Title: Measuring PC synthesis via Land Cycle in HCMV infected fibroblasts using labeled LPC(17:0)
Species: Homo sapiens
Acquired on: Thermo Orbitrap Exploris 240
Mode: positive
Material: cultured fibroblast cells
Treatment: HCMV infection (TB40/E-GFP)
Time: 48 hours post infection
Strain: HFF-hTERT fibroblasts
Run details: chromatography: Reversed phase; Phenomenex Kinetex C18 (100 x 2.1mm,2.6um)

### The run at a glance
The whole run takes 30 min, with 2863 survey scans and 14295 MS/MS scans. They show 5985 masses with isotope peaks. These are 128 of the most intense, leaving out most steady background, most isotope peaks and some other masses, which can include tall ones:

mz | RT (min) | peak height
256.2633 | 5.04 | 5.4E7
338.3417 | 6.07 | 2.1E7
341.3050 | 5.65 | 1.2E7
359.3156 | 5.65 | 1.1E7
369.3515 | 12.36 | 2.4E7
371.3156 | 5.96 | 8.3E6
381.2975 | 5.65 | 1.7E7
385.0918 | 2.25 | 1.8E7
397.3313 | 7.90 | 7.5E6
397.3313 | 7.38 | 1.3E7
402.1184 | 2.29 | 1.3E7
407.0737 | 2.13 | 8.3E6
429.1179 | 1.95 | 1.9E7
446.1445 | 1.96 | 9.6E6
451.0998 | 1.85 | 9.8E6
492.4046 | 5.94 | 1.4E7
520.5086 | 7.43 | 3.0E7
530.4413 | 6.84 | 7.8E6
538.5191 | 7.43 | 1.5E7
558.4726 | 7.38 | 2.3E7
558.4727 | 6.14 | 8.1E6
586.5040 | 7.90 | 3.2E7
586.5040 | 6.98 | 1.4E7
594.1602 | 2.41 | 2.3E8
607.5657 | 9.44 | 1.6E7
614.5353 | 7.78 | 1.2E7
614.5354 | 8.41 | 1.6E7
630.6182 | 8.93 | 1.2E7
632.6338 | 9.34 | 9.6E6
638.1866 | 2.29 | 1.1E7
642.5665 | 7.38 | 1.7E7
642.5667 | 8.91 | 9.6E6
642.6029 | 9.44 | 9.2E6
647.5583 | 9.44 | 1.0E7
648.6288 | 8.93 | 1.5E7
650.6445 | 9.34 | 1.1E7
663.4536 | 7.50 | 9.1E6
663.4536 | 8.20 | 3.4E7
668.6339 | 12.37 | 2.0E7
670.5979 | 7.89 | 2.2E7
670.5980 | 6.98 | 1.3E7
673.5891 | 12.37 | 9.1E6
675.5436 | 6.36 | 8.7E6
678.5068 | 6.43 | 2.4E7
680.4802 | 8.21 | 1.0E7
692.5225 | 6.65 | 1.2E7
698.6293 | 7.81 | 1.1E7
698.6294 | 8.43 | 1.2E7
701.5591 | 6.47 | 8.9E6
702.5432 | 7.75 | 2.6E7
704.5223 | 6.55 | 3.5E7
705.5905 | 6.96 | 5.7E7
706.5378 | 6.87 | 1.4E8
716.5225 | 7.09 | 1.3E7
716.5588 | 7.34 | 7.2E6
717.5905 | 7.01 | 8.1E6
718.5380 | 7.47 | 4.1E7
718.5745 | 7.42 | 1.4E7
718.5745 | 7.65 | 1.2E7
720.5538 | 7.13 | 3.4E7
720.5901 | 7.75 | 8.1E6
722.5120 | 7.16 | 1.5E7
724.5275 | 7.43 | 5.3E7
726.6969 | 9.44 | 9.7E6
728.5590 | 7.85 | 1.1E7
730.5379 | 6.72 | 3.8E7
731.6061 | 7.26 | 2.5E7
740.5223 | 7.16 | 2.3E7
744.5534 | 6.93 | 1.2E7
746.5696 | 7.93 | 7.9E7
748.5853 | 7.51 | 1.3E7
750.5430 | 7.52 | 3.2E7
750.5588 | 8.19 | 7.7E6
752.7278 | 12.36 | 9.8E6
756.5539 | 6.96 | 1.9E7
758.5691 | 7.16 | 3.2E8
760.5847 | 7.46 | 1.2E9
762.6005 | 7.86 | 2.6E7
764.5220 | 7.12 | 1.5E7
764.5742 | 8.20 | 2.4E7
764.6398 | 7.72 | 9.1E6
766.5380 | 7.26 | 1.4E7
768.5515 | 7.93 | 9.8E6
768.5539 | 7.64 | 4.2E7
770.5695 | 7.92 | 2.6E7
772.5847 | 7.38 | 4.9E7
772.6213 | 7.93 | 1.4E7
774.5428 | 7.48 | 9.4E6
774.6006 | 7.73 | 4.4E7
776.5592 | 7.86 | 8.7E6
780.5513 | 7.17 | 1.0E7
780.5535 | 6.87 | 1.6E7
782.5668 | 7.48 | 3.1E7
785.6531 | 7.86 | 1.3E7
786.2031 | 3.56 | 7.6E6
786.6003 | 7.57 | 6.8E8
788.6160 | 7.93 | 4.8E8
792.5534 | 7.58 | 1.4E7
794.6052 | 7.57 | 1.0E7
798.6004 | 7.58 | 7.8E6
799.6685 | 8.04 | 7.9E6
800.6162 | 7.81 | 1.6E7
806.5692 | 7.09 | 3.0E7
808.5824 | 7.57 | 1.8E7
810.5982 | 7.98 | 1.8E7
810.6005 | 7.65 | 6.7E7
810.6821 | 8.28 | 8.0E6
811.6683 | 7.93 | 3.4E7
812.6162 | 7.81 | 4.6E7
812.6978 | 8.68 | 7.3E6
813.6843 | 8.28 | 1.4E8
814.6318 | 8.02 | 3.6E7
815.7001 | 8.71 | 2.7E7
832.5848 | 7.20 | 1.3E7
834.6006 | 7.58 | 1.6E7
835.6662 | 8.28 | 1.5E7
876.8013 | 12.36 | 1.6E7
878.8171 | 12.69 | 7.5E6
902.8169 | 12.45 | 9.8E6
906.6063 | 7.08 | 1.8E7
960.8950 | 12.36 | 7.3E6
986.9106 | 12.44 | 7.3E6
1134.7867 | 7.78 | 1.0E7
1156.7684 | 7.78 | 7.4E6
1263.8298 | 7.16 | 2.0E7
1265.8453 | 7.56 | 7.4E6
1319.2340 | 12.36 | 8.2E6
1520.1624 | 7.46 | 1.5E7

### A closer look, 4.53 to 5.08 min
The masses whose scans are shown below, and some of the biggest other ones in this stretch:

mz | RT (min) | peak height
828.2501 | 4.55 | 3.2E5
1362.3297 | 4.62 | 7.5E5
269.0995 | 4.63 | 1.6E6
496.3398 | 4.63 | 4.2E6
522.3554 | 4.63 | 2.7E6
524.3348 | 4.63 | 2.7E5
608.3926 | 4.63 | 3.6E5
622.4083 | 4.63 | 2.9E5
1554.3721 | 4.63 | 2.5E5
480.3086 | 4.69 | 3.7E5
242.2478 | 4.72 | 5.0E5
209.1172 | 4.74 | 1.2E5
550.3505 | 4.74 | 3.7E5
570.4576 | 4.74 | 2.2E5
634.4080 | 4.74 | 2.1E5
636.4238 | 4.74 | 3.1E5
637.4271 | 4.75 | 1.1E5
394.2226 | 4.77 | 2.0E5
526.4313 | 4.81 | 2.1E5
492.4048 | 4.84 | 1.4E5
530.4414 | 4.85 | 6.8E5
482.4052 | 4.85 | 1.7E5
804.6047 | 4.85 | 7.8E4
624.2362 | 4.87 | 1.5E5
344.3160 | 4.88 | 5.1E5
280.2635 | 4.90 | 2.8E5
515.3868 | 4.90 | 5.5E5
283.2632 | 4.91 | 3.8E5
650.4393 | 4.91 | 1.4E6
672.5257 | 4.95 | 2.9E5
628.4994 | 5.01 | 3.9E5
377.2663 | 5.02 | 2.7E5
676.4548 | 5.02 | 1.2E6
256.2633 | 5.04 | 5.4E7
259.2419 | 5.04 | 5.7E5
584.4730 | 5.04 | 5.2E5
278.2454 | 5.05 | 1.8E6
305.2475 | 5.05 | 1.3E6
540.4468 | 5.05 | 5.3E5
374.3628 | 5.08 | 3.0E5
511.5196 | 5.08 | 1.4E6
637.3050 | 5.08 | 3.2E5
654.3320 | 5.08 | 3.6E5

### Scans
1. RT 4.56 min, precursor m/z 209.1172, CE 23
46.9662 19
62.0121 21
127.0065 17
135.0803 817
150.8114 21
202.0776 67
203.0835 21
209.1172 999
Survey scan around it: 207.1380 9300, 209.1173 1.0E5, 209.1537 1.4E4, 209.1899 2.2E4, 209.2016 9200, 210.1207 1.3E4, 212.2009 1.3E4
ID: Ion formula C12H17O3+; adduct and structure open. Confidence 0.96.
Peak formulas, by exact mass: 209.1172 C12H17O3+ (precursor); 135.0803 C9H11O+ (C3H6O2 lost)

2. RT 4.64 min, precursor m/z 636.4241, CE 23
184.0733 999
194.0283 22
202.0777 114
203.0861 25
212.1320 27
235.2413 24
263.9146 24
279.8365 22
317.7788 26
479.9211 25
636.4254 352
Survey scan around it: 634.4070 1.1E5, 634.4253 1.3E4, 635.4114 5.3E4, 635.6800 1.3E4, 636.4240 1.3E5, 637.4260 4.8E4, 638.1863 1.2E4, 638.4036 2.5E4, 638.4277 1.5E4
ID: Tentative composition C32H63NO9P+. Confidence 0.55. Likely class: Glycerophospholipids.
Peak formulas, by exact mass: 636.4254 C32H63NO9P+ (precursor); 184.0733 C5H15NO4P+

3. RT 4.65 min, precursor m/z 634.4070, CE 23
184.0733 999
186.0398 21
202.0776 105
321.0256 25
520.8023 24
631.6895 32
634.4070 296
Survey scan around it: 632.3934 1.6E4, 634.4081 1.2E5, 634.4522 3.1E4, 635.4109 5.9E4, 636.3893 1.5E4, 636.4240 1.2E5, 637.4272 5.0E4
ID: Probably PS 26:0, C32H62NO10P, as [M+H-H2O]+. A better scan would help confirm this. Confidence 0.77.
Peak formulas, by exact mass: 634.4070 C32H61NO9P+ (precursor); 184.0733 C5H15NO4P+

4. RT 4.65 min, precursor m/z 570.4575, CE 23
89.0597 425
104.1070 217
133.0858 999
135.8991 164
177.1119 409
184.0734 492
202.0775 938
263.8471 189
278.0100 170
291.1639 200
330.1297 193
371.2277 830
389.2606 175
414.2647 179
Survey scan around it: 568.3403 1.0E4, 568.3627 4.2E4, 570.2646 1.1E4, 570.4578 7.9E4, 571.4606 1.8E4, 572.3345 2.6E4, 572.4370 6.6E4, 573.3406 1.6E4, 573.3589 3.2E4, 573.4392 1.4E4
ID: No formula scored well. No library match.

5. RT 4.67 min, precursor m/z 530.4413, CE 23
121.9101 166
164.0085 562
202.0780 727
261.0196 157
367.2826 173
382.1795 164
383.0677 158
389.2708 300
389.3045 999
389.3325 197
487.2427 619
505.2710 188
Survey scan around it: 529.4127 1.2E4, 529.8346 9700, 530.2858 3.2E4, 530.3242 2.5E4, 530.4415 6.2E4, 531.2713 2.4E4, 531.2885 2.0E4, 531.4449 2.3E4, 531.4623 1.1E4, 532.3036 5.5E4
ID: Tentative composition C30H60NO6+. A better scan would help confirm this. Much of the strong signal is not assigned to this ion. The spectrum may be mixed.

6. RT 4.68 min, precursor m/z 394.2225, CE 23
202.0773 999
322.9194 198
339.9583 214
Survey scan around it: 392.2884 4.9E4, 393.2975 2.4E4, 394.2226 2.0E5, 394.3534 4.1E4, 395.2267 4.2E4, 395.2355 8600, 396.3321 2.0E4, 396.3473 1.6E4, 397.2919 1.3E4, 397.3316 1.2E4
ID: Tentative composition C21H32NO6+. A better scan would help confirm this. Confidence 0.82.
Peak formulas, by exact mass: 202.0773 C16H10+•
Candidates for C21H28O6 [M+NH4]+, with the chance of each: 0.10 Bisphenol A bis(2,3-dihydroxypropyl) ether, CC(C)(c1ccc(OCC(O)CO)cc1)c1ccc(OCC(O)CO)cc1; 0.90 none of these

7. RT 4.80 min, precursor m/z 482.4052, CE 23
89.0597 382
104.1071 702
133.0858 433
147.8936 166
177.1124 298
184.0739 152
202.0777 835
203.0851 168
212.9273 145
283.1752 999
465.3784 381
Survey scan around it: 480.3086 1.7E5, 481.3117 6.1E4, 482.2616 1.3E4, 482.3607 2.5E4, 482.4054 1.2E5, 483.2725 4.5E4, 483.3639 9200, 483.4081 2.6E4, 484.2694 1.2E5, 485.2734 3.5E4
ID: Ion formula C25H56NO7+; adduct and structure open. Confidence 0.99.
Peak formulas, by exact mass: 465.3784 C25H53O7+ (NH3 lost); 283.1752 C12H27O7+ (C13H29N lost)

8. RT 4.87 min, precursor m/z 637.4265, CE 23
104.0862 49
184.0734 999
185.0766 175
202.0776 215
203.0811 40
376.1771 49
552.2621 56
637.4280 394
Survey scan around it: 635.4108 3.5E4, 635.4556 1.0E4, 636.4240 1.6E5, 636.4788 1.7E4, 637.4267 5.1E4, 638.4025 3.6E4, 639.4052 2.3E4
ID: Tentative composition C32H63NO9P+. The selected precursor is its M+1 isotope peak. Confidence 0.72.

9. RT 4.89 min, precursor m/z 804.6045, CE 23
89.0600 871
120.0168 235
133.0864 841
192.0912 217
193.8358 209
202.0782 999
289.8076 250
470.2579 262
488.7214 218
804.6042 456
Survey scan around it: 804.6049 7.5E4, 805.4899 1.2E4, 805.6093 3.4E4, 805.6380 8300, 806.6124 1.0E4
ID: Likely formula C40H82O14 ([M+NH4]+, ion C40H86NO14+). Confidence 0.87. Likely class: Organooxygen compounds. A better scan would help confirm this.
Peak formulas, by exact mass: 804.6042 C40H86NO14+ (precursor); 202.0782 C16H10+•; 133.0864 C6H13O3+; 89.0600 C4H9O2+
Candidates for C40H82O14 [M+NH4]+, with the chance of each: 0.40 CCCCCCCCCCCCCCOCCOCCOCCOCCOCCOCCOCCOCCOCCOCCOCCOCCOCCO; 0.60 none of these

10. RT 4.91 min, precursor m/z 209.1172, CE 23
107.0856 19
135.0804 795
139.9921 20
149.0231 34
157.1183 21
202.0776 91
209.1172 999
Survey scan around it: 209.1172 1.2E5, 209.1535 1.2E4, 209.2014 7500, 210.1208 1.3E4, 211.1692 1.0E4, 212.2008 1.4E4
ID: Likely formula C12H16O3 ([M+H]+, ion C12H17O3+). Confidence 0.80.
Peak formulas, by exact mass: 209.1172 C12H17O3+ (precursor); 135.0804 C9H11O+ (C3H6O2 lost)

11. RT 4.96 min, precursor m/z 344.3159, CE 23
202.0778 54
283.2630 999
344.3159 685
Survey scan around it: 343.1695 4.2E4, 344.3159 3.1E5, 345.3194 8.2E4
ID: Ion formula C20H42NO3+; adduct and structure open. Confidence 1.00. Likely class: Fatty Acyls.
Peak formulas, by exact mass: 344.3159 C20H42NO3+ (precursor); 283.2630 C18H35O2+ (C2H7NO lost)

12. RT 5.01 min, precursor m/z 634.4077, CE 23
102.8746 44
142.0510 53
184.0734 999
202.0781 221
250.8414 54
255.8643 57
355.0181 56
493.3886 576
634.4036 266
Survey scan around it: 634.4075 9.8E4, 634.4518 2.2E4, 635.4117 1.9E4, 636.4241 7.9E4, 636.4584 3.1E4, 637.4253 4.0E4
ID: Tentative composition C32H61NO9P+. Confidence 0.72.
Peak formulas, by exact mass: 634.4036 C32H61NO9P+ (precursor); 493.3886 C30H53O5+ (C2H8NO4P lost); 184.0734 C5H15NO4P+

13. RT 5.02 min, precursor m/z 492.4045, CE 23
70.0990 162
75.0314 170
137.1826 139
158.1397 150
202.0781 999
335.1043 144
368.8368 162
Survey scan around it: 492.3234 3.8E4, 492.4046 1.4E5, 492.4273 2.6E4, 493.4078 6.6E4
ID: Tentative composition C30H54NO4+. A better scan would help confirm this.

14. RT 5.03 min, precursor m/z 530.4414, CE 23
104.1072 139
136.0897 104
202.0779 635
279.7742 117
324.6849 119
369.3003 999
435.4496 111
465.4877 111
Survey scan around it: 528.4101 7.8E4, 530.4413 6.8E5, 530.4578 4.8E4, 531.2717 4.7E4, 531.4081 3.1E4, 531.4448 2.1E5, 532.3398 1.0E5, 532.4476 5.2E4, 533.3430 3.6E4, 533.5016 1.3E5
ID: Tentative composition C30H60NO6+.

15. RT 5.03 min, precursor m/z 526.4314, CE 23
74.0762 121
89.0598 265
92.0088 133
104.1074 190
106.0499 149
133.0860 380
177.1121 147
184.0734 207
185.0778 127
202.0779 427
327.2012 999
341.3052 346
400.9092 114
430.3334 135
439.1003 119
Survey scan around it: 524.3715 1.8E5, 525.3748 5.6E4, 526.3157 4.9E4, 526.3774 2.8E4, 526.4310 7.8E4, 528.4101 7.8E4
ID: Likely formula C27H56O8 ([M+NH4]+, ion C27H60NO8+). Confidence 0.75. Likely class: Organooxygen compounds. A better scan would help confirm this.
Peak formulas, by exact mass: 327.2012 C14H31O8+ (C13H29N lost)
Candidates for C27H56O8 [M+NH4]+, with the chance of each: 0.25 CCCCCCCCCCCCCOCCOCCOCCOCCOCCOCCOCCO; 0.04 CC(C)CCCCCCCCCCOCCOCCOCCOCCOCCOCCOCCO; 0.71 none of these

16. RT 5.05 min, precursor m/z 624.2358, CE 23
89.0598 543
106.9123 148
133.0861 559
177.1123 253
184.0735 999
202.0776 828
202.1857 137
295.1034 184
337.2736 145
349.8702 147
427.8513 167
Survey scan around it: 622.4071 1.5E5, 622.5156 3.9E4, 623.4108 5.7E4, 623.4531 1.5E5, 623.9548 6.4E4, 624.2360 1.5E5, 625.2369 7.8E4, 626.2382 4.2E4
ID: No formula scored well. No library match.

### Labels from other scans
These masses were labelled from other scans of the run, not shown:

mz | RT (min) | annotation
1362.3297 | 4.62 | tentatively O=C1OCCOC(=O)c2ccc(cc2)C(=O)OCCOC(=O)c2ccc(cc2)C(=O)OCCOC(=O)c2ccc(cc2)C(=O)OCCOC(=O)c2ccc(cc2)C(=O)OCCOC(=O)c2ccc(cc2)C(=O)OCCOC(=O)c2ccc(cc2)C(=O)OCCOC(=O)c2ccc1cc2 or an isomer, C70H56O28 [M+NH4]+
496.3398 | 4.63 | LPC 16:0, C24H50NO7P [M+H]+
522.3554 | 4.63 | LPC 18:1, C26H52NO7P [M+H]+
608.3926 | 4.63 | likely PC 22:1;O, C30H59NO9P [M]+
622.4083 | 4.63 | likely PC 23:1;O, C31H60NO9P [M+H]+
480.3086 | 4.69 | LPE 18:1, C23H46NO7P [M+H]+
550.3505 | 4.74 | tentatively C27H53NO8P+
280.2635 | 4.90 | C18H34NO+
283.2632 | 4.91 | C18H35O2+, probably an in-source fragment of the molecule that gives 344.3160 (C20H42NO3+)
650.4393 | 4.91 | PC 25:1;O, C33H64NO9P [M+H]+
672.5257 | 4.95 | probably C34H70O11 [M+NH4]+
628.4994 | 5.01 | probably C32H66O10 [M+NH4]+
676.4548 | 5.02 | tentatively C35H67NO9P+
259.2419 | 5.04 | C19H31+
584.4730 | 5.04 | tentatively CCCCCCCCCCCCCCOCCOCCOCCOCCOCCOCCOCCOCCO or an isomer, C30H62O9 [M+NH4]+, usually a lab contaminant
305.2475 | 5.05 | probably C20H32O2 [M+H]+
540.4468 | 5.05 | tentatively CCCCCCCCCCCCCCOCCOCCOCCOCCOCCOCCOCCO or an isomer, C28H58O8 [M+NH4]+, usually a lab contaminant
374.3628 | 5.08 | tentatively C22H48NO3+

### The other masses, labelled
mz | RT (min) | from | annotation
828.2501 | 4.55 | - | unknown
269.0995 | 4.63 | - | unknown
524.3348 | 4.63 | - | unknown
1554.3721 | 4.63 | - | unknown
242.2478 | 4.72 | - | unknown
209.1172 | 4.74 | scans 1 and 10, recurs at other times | probably C12H16O3 [M+H]+ (perhaps background, or a peak's tail)
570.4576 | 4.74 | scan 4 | unknown
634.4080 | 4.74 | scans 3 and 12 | likely PS 26:0, C32H62NO10P [M+H-H2O]+
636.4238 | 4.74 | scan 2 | tentatively C32H63NO9P+
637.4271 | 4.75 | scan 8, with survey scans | probably an isotope peak of 636.4238
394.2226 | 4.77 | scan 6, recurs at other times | tentatively C21H32NO6+ (perhaps background, or a peak's tail)
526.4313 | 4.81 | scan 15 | probably C27H56O8 [M+NH4]+
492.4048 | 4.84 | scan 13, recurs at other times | tentatively C30H54NO4+ (perhaps background, or a peak's tail)
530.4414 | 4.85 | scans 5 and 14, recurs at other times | tentatively C30H60NO6+ (the spectrum may be mixed) (perhaps background, or a peak's tail)
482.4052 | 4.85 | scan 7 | C25H56NO7+
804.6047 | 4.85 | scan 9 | probably C40H82O14 [M+NH4]+
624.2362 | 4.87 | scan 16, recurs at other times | unknown (perhaps background, or a peak's tail)
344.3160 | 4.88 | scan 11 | C20H42NO3+
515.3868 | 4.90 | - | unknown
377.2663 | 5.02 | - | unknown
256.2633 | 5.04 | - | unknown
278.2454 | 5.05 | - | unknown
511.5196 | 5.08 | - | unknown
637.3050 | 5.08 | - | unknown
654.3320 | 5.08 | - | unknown